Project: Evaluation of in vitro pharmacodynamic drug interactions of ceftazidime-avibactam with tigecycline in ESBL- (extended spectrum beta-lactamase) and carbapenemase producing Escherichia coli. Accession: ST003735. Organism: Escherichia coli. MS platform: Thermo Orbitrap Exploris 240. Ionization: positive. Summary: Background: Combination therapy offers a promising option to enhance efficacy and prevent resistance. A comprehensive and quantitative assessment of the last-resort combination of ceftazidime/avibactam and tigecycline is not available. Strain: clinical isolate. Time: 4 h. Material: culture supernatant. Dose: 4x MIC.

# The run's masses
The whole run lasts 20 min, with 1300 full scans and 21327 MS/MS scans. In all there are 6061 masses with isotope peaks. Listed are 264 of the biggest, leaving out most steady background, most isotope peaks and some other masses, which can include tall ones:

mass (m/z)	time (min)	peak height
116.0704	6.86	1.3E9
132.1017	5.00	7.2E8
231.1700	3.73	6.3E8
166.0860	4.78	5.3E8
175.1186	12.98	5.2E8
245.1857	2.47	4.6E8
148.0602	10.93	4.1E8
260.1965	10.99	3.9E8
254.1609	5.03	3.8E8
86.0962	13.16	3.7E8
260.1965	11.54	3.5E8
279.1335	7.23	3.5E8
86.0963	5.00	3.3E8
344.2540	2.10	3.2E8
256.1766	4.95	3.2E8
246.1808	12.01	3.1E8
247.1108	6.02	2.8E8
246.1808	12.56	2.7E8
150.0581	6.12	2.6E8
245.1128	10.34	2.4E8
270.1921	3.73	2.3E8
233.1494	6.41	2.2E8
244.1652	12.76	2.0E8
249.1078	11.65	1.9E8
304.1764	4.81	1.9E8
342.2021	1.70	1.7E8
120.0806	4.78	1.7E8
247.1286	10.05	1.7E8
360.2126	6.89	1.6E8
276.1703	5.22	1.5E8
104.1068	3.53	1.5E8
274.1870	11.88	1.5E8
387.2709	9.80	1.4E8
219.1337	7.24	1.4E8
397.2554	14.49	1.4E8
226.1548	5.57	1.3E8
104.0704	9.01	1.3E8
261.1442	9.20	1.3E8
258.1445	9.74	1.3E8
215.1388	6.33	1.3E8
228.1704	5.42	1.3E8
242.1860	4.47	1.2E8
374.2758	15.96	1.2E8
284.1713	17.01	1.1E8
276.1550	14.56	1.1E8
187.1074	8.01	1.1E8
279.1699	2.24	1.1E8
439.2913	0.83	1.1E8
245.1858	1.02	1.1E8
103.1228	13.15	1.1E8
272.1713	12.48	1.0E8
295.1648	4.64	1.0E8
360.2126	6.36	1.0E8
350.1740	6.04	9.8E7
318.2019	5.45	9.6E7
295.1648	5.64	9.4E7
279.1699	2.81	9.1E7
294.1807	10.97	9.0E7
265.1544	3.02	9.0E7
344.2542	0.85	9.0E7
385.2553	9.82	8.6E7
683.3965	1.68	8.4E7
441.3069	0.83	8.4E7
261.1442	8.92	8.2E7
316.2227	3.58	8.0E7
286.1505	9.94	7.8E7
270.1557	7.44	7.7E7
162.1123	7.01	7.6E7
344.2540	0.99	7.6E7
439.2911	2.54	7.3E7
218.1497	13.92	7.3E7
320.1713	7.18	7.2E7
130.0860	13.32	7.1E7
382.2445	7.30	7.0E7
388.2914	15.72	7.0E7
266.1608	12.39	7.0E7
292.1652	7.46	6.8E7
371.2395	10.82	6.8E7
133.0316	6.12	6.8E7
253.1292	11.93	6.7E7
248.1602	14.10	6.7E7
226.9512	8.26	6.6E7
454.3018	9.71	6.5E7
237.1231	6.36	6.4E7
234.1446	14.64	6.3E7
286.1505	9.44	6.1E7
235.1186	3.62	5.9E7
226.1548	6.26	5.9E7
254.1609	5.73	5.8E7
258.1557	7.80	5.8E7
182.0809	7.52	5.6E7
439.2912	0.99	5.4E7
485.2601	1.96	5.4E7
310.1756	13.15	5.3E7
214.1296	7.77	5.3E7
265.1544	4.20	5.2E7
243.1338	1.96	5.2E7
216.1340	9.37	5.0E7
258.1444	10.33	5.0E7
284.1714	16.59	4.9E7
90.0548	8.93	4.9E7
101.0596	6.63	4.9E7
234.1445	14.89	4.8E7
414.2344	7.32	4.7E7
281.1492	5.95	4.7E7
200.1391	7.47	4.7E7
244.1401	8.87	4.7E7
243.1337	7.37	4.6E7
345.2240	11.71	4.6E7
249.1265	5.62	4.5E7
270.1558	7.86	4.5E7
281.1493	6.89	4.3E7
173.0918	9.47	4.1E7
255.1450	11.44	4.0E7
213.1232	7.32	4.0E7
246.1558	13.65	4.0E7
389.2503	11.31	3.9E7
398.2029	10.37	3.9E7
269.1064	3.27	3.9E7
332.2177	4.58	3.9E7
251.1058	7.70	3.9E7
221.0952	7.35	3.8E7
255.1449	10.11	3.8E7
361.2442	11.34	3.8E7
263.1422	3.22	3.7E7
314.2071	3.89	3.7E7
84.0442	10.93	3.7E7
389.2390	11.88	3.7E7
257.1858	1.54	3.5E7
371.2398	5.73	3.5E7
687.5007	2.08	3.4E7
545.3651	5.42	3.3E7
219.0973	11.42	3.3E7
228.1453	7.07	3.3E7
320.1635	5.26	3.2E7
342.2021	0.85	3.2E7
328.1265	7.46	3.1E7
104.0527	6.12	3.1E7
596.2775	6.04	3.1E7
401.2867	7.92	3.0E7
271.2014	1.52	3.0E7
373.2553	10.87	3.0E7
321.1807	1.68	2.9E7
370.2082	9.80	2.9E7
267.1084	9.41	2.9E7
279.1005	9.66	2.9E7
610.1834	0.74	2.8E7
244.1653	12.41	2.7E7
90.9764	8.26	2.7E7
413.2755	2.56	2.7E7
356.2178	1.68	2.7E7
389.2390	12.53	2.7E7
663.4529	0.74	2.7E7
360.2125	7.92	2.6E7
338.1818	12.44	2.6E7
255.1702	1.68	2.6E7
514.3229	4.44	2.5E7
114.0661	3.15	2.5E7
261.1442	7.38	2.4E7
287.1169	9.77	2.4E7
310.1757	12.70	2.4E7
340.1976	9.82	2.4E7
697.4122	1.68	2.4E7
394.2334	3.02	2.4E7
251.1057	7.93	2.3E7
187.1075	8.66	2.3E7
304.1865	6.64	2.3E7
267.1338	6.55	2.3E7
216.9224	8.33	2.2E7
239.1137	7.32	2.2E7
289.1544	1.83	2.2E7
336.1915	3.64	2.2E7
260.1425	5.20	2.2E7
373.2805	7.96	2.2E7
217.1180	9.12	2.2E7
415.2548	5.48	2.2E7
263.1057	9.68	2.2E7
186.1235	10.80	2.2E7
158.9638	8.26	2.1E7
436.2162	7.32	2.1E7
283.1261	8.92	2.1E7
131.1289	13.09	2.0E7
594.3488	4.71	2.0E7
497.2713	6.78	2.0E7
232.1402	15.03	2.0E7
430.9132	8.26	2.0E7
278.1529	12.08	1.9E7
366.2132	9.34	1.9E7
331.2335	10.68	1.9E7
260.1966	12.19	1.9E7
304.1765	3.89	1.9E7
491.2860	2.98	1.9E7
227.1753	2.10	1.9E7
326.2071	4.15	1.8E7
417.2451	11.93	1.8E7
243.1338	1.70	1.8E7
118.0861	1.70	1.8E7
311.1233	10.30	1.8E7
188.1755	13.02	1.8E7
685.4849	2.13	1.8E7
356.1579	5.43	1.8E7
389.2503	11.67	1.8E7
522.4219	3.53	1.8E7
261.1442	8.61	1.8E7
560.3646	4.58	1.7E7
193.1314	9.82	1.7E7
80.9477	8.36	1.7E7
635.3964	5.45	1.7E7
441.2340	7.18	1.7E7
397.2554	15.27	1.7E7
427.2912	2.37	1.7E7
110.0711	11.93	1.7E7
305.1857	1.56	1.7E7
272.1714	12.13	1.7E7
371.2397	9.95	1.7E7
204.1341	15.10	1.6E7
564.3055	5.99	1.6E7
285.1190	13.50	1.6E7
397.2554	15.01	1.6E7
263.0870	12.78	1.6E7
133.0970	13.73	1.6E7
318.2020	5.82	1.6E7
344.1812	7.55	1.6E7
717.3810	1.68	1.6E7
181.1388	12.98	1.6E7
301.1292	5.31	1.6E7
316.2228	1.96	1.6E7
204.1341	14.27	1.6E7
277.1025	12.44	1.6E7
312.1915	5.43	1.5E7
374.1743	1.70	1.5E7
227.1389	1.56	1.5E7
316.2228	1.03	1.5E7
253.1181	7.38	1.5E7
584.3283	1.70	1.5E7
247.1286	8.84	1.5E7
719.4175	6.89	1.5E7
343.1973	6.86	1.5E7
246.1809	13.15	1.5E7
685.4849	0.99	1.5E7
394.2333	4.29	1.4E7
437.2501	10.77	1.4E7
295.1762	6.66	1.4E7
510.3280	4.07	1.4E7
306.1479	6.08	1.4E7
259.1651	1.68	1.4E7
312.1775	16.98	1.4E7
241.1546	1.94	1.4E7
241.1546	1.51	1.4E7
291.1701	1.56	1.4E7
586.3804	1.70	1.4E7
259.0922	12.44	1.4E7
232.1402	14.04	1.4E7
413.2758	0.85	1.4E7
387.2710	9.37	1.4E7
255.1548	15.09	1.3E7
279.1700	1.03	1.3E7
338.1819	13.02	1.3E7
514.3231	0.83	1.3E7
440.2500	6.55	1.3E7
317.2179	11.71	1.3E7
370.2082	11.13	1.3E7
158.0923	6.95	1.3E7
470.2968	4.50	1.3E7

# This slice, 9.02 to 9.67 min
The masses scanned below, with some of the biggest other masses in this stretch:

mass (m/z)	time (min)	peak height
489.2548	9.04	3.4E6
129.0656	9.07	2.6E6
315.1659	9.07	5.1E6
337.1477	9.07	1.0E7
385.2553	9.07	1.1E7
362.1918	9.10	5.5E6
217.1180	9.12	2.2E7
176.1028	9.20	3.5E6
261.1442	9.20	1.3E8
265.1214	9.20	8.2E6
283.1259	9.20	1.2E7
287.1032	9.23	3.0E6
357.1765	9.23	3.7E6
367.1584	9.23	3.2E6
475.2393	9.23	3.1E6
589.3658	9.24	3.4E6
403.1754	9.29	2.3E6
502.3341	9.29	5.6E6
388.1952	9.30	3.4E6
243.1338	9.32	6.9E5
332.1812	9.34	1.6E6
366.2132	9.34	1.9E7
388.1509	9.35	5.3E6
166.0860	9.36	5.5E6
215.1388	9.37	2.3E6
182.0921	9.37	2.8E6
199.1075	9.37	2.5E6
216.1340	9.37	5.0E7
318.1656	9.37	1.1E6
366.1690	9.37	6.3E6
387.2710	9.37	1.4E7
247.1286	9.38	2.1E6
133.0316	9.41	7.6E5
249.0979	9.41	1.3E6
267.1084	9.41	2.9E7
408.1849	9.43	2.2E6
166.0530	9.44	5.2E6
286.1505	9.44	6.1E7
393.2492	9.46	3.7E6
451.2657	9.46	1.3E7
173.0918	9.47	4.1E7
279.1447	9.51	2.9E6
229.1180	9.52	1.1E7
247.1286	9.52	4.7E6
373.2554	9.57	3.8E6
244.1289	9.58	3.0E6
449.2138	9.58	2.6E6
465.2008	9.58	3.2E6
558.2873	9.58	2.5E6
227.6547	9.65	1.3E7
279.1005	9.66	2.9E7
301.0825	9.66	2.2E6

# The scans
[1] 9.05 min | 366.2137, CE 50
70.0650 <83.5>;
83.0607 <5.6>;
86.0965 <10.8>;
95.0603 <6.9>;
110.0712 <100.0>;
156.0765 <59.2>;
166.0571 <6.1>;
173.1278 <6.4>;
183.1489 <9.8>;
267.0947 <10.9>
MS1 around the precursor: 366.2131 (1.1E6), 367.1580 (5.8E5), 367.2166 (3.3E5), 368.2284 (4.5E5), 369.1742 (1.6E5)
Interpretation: Tentatively CCC(C)C(NC(=O)C1CCCN1)C(=O)NC(Cc1cnc[nH]1)C(=O)O or a related isomer (C17H27N5O4, [M+H]+). Estimated probability 0.51.
Possible structures for C17H27N5O4 [M+H]+ (probability):
0.18 CCC(C)C(NC(=O)C1CCCN1)C(=O)NC(Cc1cnc[nH]1)C(=O)O
0.08 CC(C)CC(NC(=O)C1CCCN1)C(=O)NC(Cc1cnc[nH]1)C(=O)O
0.74 something else
Assigned peaks:
183.1489 C10H19N2O+ (loss of C7H9N3O3)
173.1278 C8H17N2O2+ (loss of C9H11N3O2)
156.0765 C6H10N3O2+
110.0712 C5H8N3+
95.0603 C5H7N2+
86.0965 C5H12N+
83.0607 C4H7N2+
70.0650 C4H8N+

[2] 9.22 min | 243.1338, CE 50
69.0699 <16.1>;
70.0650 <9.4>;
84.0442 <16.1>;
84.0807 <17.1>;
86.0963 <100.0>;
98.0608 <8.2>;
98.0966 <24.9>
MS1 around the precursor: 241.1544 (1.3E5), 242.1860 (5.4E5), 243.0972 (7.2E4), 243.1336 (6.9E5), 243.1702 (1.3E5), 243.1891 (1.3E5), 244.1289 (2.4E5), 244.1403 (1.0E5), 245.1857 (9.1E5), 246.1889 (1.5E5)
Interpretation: Composition C11H19N2O4+; not identified further. This scan alone may not settle the call. Estimated probability 0.97.
Assigned peaks:
98.0966 C6H12N+ (loss of C5H7NO4)
98.0608 C5H8NO+ (loss of C6H11NO3)
86.0963 C5H12N+ (loss of C6H7NO4)
84.0807 C5H10N+ (loss of C6H9NO4)
84.0442 C4H6NO+ (loss of C7H13NO3)
70.0650 C4H8N+ (loss of C7H11NO4)
69.0699 C5H9+ (loss of C6H10N2O4)

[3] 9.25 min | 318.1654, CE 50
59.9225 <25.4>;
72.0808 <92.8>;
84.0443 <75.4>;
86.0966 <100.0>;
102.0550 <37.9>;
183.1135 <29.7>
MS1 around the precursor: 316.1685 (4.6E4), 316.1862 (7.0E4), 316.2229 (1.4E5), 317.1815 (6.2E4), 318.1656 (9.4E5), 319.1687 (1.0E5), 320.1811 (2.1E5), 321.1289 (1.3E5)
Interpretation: Ion C13H24N3O6+, likely [M+H]+ of C13H23N3O6; structure open. Estimated probability 0.98.
Possible structures for C13H23N3O6 [M+H]+ (probability):
0.22 Glu-Val-Ala, CC(NC(=O)C(NC(=O)C(N)CCC(=O)O)C(C)C)C(=O)O
0.78 something else
Assigned peaks:
183.1135 C9H15N2O2+ (loss of C4H9NO4)
102.0550 C4H8NO2+
86.0966 C5H12N+
84.0443 C4H6NO+
72.0808 C4H10N+

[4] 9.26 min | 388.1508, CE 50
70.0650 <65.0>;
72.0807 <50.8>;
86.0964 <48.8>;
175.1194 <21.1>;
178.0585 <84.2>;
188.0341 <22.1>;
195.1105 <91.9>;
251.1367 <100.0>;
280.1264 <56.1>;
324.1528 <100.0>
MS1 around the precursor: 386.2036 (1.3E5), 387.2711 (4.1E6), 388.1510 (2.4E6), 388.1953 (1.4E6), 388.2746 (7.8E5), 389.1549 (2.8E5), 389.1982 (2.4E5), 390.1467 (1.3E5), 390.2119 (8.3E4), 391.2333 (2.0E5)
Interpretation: Ion C14H27N3NaO6S+, likely [M+Na]+ of C14H27N3O6S; structure open. This scan alone may not settle the call. Estimated probability 0.86.
Assigned peaks:
324.1528 C13H23N3NaO5+ (loss of CH4OS)
280.1264 C11H19N3NaO4+ (loss of C3H8O2S)
251.1367 C11H20N2NaO3+ (loss of C3H7NO3S)
195.1105 C8H16N2NaO2+ (loss of C6H11NO4S)
178.0585 C6H9N3NaO2+
86.0964 C5H12N+
72.0807 C4H10N+
70.0650 C4H8N+

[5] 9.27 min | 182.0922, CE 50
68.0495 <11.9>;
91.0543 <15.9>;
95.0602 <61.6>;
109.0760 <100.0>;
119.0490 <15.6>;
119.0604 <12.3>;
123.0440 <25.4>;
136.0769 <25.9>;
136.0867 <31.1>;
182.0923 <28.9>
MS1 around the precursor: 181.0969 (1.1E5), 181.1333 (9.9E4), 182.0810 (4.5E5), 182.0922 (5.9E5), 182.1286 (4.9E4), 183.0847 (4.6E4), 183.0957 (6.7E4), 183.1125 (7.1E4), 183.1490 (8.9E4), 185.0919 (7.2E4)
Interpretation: Ion C8H12N3O2+, likely [M+H]+ of C8H11N3O2; structure open. Estimated probability 1.00. Class: Carboxylic acids and derivatives.
Possible structures for C8H11N3O2 [M+H]+ (probability):
0.36 CC1NC(C(=O)O)Cc2[nH]cnc21
0.10 CC1(C(=O)O)Cc2nc[nH]c2CN1
0.04 CC1(C(=O)O)NCCc2[nH]cnc21
0.03 Cn1cnc2c1CC(C(=O)O)NC2
0.47 something else
Assigned peaks:
182.0923 precursor
136.0867 C7H10N3+ (loss of CH2O2)
123.0440 C7H7O2+ (loss of CH5N3)
119.0604 C7H7N2+ (loss of CH5NO2)
109.0760 C6H9N2+ (loss of C2H3NO2)
95.0602 C5H7N2+ (loss of C3H5NO2)
91.0543 C7H7+ (loss of CH5N3O2)
68.0495 C4H6N+ (loss of C4H6N2O2)

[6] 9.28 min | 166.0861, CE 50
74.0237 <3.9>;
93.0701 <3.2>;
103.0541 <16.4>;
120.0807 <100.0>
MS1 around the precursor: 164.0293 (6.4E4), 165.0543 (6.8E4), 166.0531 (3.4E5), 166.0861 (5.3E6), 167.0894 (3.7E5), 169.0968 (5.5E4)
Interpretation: [M+H]+, C9H11NO2, C(=O)(O)C(N)Cc1ccccc1, Phenylalanine [level 2]. (Carboxylic acids and derivatives).
Assigned peaks:
120.0807 C8H10N+ (loss of CH2O2)
103.0541 C8H7+ (loss of CH5NO2)
93.0701 C7H9+ (loss of C2H3NO2)

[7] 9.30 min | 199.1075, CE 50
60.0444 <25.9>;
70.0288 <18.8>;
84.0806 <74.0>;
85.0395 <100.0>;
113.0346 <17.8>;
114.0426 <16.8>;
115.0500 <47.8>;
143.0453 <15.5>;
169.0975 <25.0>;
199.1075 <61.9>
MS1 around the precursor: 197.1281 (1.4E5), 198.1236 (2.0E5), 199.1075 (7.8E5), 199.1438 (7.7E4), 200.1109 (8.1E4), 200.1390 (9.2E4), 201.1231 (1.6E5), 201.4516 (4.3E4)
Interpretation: Composition C9H15N2O3+; not identified further. Estimated probability 0.99.
Assigned peaks:
199.1075 precursor
169.0975 C8H13N2O2+ (loss of CH2O)
143.0453 C5H7N2O3+ (loss of C4H8)
115.0500 C4H7N2O2+ (loss of C5H8O)
113.0346 C4H5N2O2+ (loss of C5H10O)
85.0395 C3H5N2O+ (loss of C6H10O2)
84.0806 C5H10N+ (loss of C4H5NO3)
70.0288 C3H4NO+ (loss of C6H11NO2)
60.0444 C2H6NO+ (loss of C7H9NO2)

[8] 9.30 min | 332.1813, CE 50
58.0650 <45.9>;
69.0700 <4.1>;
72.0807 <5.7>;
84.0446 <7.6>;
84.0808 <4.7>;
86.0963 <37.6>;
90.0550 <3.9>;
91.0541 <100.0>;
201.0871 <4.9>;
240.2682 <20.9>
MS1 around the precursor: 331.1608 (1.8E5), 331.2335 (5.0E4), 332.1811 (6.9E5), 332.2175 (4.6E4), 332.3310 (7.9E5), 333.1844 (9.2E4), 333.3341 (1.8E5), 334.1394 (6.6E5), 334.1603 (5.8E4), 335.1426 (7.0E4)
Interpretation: Ion C14H26N3O6+, likely [M+H]+ of C14H25N3O6; structure open. Estimated probability 0.98. Class: Polypeptides.
Possible structures for C14H25N3O6 [M+H]+ (probability):
0.27 Ile-Ala-Glu, CCC(C)C(N)C(=O)NC(C)C(=O)NC(CCC(=O)O)C(=O)O
0.13 Ala-Ile-Glu, CCC(C)C(NC(=O)C(C)N)C(=O)NC(CCC(=O)O)C(=O)O
0.60 something else
Assigned peaks:
201.0871 C8H13N2O4+ (loss of C6H13NO2)
91.0541 C7H7+
86.0963 C5H12N+
84.0808 C5H10N+
84.0446 C4H6NO+
72.0807 C4H10N+
69.0700 C5H9+
58.0650 C3H8N+

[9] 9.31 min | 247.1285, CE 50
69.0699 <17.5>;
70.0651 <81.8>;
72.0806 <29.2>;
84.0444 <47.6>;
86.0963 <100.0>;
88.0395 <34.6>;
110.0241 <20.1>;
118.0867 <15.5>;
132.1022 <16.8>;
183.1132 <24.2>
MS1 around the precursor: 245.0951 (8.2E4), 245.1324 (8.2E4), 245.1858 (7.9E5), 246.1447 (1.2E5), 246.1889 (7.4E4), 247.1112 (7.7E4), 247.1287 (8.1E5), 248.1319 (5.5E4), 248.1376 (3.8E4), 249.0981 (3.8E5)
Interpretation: Composition C10H19N2O5+; not identified further. Estimated probability 1.00. Class: Carboxylic acids and derivatives. Possibly formed in the source.
Assigned peaks:
183.1132 C9H15N2O2+ (loss of CH2O2 + H2O)
132.1022 C6H14NO2+ (loss of C4H5NO3)
118.0867 C5H12NO2+ (loss of C5H7NO3)
110.0241 C5H4NO2+
88.0395 C3H6NO2+ (loss of C7H13NO3)
86.0963 C5H12N+ (loss of C5H7NO5)
84.0444 C4H6NO+ (loss of C6H13NO4)
72.0806 C4H10N+ (loss of C6H9NO5)
70.0651 C4H8N+ (loss of C6H11NO5)
69.0699 C5H9+ (loss of C5H10N2O5)

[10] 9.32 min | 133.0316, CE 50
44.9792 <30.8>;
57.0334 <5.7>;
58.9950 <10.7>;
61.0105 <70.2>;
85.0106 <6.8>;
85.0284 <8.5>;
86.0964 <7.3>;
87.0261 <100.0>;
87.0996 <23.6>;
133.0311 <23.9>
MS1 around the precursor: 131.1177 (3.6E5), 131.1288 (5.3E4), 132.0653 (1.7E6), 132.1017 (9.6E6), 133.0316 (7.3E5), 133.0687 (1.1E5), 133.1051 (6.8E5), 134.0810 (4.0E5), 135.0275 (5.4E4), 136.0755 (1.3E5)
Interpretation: Ion C5H9O2S+, likely [M+H]+ of C5H8O2S; structure open. Estimated probability 0.73. The spectrum may be mixed.
Possible structures for C5H8O2S [M+H]+ (probability):
0.19 3-methylsulfanyloxolan-2-one, CSC1CCOC1=O
0.81 something else
Assigned peaks:
133.0311 precursor
87.0261 C4H7S+ (loss of CH2O2)
85.0284 C4H5O2+ (loss of CH4S)
85.0106 C4H5S+ (loss of CH4O2)
61.0105 C2H5S+ (loss of C3H4O2)
58.9950 C2H3S+ (loss of C3H6O2)
57.0334 C3H5O+ (loss of C2H4OS)
44.9792 CHS+ (loss of C4H8O2)

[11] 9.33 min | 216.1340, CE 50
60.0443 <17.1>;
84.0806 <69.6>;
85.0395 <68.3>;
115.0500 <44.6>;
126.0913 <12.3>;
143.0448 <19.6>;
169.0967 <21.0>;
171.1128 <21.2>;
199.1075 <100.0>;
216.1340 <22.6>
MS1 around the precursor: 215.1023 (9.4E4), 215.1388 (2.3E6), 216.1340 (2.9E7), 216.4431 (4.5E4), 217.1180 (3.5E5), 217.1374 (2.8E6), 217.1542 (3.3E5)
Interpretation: Composition C9H18N3O3+; not identified further. Estimated probability 0.99. Class: Carboxylic acids and derivatives.
Assigned peaks:
216.1340 precursor
199.1075 C9H15N2O3+ (loss of NH3)
171.1128 C8H15N2O2+ (loss of CH3NO)
169.0967 C8H13N2O2+ (loss of CH5NO)
143.0448 C5H7N2O3+ (loss of C4H11N)
126.0913 C7H12NO+ (loss of C2H6N2O2)
115.0500 C4H7N2O2+ (loss of C5H11NO)
85.0395 C3H5N2O+ (loss of C6H13NO2)
84.0806 C5H10N+ (loss of C4H8N2O3)
60.0443 C2H6NO+ (loss of C7H12N2O2)

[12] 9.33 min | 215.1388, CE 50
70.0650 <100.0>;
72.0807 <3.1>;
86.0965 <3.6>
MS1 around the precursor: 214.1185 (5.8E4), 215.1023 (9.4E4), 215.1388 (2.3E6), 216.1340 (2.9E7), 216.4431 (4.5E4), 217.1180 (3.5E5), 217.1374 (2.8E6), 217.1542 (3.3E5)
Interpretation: Tentative: H-Pro-Val-OH (C10H18N2O3, [M+H]+), C(=O)(O)C(NC(=O)C1CCCN1)C(C)C, or a close isomer.
Assigned peaks:
86.0965 C5H12N+ (loss of C5H7NO3)
72.0807 C4H10N+ (loss of C6H9NO3)
70.0650 C4H8N+ (loss of C6H11NO3)

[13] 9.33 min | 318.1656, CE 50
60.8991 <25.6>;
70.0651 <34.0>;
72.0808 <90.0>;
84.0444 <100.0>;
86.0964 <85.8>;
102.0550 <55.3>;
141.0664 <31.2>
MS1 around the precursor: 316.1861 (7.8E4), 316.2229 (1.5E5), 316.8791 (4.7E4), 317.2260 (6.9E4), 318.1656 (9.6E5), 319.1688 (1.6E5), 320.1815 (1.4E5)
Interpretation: Ion C13H24N3O6+, likely [M+H]+ of C13H23N3O6; structure open. Estimated probability 0.96.
Possible structures for C13H23N3O6 [M+H]+ (probability):
0.21 Glu-Val-Ala, CC(NC(=O)C(NC(=O)C(N)CCC(=O)O)C(C)C)C(=O)O
0.79 something else
Assigned peaks:
141.0664 C6H9N2O2+ (loss of C7H15NO4)
102.0550 C4H8NO2+
86.0964 C5H12N+
84.0444 C4H6NO+
72.0808 C4H10N+
70.0651 C4H8N+

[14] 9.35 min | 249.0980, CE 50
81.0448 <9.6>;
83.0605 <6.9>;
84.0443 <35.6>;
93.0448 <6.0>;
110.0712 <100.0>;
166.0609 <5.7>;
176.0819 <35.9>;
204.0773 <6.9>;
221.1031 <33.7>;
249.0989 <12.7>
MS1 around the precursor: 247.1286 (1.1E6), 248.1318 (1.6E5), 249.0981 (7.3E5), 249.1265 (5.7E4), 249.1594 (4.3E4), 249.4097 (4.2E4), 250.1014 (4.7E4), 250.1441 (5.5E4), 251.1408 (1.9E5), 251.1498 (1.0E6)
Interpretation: Composition C11H13N4O3+; not identified further. Estimated probability 1.00. Class: Carboxylic acids and derivatives. Possibly formed in the source.
Assigned peaks:
249.0989 precursor
221.1031 C10H13N4O2+ (loss of CO)
204.0773 C10H10N3O2+ (loss of CH3NO)
176.0819 C9H10N3O+ (loss of C2H3NO2)
166.0609 C7H8N3O2+ (loss of C4H5NO)
110.0712 C5H8N3+ (loss of C6H5NO3)
93.0448 C5H5N2+ (loss of C6H8N2O3)
84.0443 C4H6NO+ (loss of C7H7N3O2)
83.0605 C4H7N2+ (loss of C7H6N2O3)
81.0448 C4H5N2+ (loss of C7H8N2O3)

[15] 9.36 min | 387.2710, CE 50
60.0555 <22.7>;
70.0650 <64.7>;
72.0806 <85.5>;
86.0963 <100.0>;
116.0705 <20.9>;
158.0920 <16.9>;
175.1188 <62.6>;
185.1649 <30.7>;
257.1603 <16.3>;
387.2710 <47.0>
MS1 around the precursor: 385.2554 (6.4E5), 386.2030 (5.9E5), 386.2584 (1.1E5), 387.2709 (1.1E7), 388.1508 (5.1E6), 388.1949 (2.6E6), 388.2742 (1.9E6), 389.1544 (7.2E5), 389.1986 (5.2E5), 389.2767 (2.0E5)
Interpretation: Tentatively VIR, CCC(C)C(NC(=O)C(N)C(C)C)C(=O)NC(CCCN=C(N)N)C(=O)O or a related isomer (C17H34N6O4, [M+H]+). Estimated probability 0.52. Class: Polypeptides.
Possible structures for C17H34N6O4 [M+H]+ (probability):
0.18 VIR, CCC(C)C(NC(=O)C(N)C(C)C)C(=O)NC(CCCN=C(N)N)C(=O)O
0.10 valylleucylarginine, CC(C)CC(NC(=O)C(N)C(C)C)C(=O)NC(CCCN=C(N)N)C(=O)O
0.72 something else
Assigned peaks:
387.2710 precursor
257.1603 C11H21N4O3+ (loss of C6H14N2O)
185.1649 C10H21N2O+
175.1188 C6H15N4O2+
158.0920 C6H12N3O2+
116.0705 C5H10NO2+
86.0963 C5H12N+
72.0806 C4H10N+
70.0650 C4H8N+

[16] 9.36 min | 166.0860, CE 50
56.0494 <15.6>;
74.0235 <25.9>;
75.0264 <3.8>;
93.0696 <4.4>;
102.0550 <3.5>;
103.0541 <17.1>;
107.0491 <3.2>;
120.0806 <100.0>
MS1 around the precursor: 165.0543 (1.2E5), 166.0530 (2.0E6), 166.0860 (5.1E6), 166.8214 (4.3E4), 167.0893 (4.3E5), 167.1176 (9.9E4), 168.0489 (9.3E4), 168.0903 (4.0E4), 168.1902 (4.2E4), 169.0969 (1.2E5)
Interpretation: C9H11NO2, [M+H]+: Phenylalanine or an isomer (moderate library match). NC(Cc1ccccc1)C(=O)O.
Assigned peaks:
120.0806 C8H10N+ (loss of CH2O2)
107.0491 C7H7O+ (loss of C2H5NO)
103.0541 C8H7+ (loss of CH5NO2)
93.0696 C7H9+ (loss of C2H3NO2)

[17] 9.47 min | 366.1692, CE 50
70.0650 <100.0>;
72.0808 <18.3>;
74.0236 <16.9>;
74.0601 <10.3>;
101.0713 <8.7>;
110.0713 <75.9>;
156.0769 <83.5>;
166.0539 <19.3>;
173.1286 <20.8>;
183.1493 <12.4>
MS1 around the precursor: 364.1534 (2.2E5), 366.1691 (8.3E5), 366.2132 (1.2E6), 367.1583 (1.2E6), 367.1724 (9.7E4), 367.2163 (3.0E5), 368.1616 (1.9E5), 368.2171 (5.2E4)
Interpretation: This mass peaks at the same time as that of scan 4, and together they fit one molecule, C14H27N3O6S, as [M+Na]+ there and [M+H]+ here. The ion is then C14H28N3O6S+.
Possible structures for C14H27N3O6S [M+H]+ (probability):
0.18 CC(C)C(NC(=O)C(N)C(C)O)C(=O)NC(CCS(C)=O)C(=O)O (in silico)
0.82 something else
Assigned peaks:
183.1493 C10H19N2O+ (loss of C4H9NO5S)
173.1286 C8H17N2O2+ (loss of C6H11NO4S)
166.0539 C5H12NO3S+
156.0769 C6H10N3O2+
110.0713 C5H8N3+
101.0713 C4H9N2O+
74.0601 C3H8NO+
74.0236 C2H4NO2+
72.0808 C4H10N+
70.0650 C4H8N+

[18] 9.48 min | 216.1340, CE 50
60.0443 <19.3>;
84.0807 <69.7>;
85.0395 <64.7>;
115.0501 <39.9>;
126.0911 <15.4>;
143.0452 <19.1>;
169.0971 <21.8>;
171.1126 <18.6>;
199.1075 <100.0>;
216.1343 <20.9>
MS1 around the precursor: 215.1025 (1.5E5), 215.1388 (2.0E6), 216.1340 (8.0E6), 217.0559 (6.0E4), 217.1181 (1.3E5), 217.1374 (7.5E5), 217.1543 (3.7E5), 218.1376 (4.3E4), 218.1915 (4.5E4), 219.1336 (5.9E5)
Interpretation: Composition C9H18N3O3+; not identified further. Estimated probability 0.99. Class: Carboxylic acids and derivatives.
Assigned peaks:
216.1343 precursor
199.1075 C9H15N2O3+ (loss of NH3)
171.1126 C8H15N2O2+ (loss of CH3NO)
169.0971 C8H13N2O2+ (loss of CH5NO)
143.0452 C5H7N2O3+ (loss of C4H11N)
126.0911 C7H12NO+ (loss of C2H6N2O2)
115.0501 C4H7N2O2+ (loss of C5H11NO)
85.0395 C3H5N2O+ (loss of C6H13NO2)
84.0807 C5H10N+ (loss of C4H8N2O3)
60.0443 C2H6NO+ (loss of C7H12N2O2)

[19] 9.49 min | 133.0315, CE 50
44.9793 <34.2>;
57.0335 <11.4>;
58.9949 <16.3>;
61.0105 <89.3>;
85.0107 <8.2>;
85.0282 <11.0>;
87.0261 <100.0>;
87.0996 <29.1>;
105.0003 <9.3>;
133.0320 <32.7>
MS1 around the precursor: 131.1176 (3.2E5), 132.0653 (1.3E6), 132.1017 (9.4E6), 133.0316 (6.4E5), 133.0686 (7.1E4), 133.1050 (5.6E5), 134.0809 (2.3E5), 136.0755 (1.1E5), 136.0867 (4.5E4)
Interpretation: Composition C5H9O2S+; not identified further. Estimated probability 1.00.
Assigned peaks:
133.0320 precursor
105.0003 C3H5O2S+ (loss of C2H4)
87.0261 C4H7S+ (loss of CH2O2)
85.0282 C4H5O2+ (loss of CH4S)
85.0107 C4H5S+ (loss of CH4O2)
61.0105 C2H5S+ (loss of C3H4O2)
58.9949 C2H3S+ (loss of C3H6O2)
57.0335 C3H5O+ (loss of C2H4OS)
44.9793 CHS+ (loss of C4H8O2)

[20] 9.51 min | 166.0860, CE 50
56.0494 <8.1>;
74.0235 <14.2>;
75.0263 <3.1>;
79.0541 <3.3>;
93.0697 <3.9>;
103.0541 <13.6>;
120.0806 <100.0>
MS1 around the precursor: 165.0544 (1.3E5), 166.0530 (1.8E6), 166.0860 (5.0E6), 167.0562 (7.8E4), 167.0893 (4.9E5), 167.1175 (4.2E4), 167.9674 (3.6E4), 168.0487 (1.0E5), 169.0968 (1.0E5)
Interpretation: Putatively Phenylalanine (C9H11NO2, [M+H]+): NC(Cc1ccccc1)C(=O)O. Belongs to Organic acids and derivatives > Carboxylic acids and derivatives.
Assigned peaks:
120.0806 C8H10N+ (loss of CH2O2)
103.0541 C8H7+ (loss of CH5NO2)
93.0697 C7H9+ (loss of C2H3NO2)
79.0541 C6H7+ (loss of C3H5NO2)

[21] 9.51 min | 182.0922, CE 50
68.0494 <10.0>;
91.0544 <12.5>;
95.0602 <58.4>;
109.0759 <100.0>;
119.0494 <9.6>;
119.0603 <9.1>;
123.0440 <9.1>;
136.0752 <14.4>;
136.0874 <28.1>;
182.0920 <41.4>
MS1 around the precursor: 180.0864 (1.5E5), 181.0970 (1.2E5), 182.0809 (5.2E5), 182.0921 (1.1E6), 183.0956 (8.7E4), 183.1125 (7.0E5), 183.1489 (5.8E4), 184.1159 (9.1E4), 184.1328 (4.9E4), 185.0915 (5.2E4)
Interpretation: Ion C8H12N3O2+, likely [M+H]+ of C8H11N3O2; structure open. Estimated probability 0.99. Class: Carboxylic acids and derivatives.
Possible structures for C8H11N3O2 [M+H]+ (probability):
0.20 CC1NC(C(=O)O)Cc2[nH]cnc21
0.10 CC1(C(=O)O)Cc2nc[nH]c2CN1
0.04 CC1(C(=O)O)NCCc2[nH]cnc21
0.03 Cn1cnc2c1CC(C(=O)O)NC2
0.63 something else
Assigned peaks:
182.0920 precursor
136.0874 C7H10N3+ (loss of CH2O2)
123.0440 C7H7O2+ (loss of CH5N3)
119.0603 C7H7N2+ (loss of CH5NO2)
109.0759 C6H9N2+ (loss of C2H3NO2)
95.0602 C5H7N2+ (loss of C3H5NO2)
91.0544 C7H7+ (loss of CH5N3O2)
68.0494 C4H6N+ (loss of C4H6N2O2)

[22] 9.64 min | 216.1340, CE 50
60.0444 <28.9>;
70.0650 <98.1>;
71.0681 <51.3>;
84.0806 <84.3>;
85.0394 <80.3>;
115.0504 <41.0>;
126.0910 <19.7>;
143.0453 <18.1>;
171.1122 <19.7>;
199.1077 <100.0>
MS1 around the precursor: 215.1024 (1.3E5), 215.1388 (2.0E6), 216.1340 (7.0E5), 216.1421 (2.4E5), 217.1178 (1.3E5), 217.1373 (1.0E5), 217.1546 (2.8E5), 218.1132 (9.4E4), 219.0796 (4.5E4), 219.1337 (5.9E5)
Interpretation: Composition C9H18N3O3+; not identified further. Estimated probability 0.99.
Assigned peaks:
199.1077 C9H15N2O3+ (loss of NH3)
171.1122 C8H15N2O2+ (loss of CH3NO)
143.0453 C5H7N2O3+ (loss of C4H11N)
126.0910 C7H12NO+ (loss of C2H6N2O2)
115.0504 C4H7N2O2+ (loss of C5H11NO)
85.0394 C3H5N2O+ (loss of C6H13NO2)
84.0806 C5H10N+ (loss of C4H8N2O3)
70.0650 C4H8N+ (loss of C5H10N2O3)
60.0444 C2H6NO+ (loss of C7H12N2O2)

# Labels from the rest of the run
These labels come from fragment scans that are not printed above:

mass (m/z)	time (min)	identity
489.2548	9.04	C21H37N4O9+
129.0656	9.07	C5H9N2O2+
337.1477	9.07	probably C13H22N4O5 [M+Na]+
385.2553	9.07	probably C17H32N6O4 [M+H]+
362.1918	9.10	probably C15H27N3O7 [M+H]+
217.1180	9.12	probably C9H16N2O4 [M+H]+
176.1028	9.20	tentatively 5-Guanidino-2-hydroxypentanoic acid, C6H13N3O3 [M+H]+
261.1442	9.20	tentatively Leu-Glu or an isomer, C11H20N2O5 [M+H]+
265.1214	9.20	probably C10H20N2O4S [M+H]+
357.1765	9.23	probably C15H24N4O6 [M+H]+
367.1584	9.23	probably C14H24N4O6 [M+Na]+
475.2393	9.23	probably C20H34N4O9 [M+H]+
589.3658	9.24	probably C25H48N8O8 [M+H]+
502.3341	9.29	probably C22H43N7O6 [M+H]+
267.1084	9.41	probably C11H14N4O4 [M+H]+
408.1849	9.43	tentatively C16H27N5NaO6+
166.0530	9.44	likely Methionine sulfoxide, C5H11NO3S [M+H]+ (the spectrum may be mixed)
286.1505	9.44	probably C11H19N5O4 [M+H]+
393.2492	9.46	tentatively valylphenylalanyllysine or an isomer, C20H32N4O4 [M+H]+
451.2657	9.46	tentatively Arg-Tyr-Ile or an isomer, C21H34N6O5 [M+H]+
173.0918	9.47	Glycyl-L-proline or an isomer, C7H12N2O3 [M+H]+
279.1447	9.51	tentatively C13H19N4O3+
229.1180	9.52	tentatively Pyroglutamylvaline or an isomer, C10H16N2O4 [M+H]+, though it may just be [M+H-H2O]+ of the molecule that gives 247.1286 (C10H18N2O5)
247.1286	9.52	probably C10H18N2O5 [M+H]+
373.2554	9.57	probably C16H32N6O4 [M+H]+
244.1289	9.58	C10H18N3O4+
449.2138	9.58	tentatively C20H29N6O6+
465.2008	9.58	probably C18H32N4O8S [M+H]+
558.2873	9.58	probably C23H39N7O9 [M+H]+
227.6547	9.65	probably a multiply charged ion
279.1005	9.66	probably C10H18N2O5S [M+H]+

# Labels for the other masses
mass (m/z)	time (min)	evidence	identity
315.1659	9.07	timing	probably [M+H]+ of the molecule that gives 337.1477 (C13H22N4O5)
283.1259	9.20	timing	probably [M+Na]+ of the molecule that gives 261.1442 (tentatively Leu-Glu or an isomer)
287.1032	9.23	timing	probably [M+Na]+ of the molecule that gives 265.1214 (C10H20N2O4S)
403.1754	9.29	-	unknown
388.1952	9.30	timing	probably [M+Na]+ of the molecule that gives 366.2132 (C17H27N5O4)
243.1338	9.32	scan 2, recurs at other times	probably C11H19N2O4+ (perhaps background, or a peak's tail)
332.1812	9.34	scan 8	probably C14H25N3O6 [M+H]+
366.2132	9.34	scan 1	tentatively CCC(C)C(NC(=O)C1CCCN1)C(=O)NC(Cc1cnc[nH]1)C(=O)O or an isomer, C17H27N5O4 [M+H]+
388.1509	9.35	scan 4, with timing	probably [M+Na]+ of the molecule that gives 366.1690 (C14H27N3O6S)
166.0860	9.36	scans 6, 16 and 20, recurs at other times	putatively Phenylalanine, C9H11NO2 [M+H]+ (perhaps background, or a peak's tail)
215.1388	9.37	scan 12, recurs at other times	tentatively H-Pro-Val-OH or an isomer, C10H18N2O3 [M+H]+ (perhaps background, or a peak's tail)
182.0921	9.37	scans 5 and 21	probably C8H11N3O2 [M+H]+
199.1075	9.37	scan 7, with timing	C9H15N2O3+, probably an in-source fragment of the molecule that gives 216.1340 (C9H18N3O3+)
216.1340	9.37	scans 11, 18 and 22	C9H18N3O3+
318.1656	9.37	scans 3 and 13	probably C13H23N3O6 [M+H]+
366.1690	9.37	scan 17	probably C14H27N3O6S [M+H]+
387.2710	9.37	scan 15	tentatively VIR or an isomer, C17H34N6O4 [M+H]+
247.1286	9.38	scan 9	C10H19N2O5+
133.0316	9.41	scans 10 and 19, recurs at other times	probably C5H8O2S [M+H]+ (the spectrum may be mixed) (perhaps background, or a peak's tail)
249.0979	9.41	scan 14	C11H13N4O3+
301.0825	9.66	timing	probably [M+Na]+ of the molecule that gives 279.1005 (C10H18N2O5S)

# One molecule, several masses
- At 9.07 min, 2 masses probably come from one molecule, C13H22N4O5: 337.1477 [M+Na]+ and 315.1659 [M+H]+.
- At 9.20 min, 2 masses probably come from one molecule, tentatively Leu-Glu or an isomer (C11H20N2O5): 261.1442 [M+H]+ and 283.1259 [M+Na]+.
- At 9.20 min, 2 masses probably come from one molecule, C10H20N2O4S: 265.1214 [M+H]+ and 287.1032 [M+Na]+.
- At 9.34 min, 2 masses probably come from one molecule, tentatively CCC(C)C(NC(=O)C1CCCN1)C(=O)NC(Cc1cnc[nH]1)C(=O)O or an isomer (C17H27N5O4): 366.2132 [M+H]+ and 388.1952 [M+Na]+.
- At 9.37 min, 2 masses probably come from one molecule, C14H27N3O6S: 366.1690 [M+H]+ and 388.1509 [M+Na]+.
- At 9.66 min, 2 masses probably come from one molecule, C10H18N2O5S: 279.1005 [M+H]+ and 301.0825 [M+Na]+.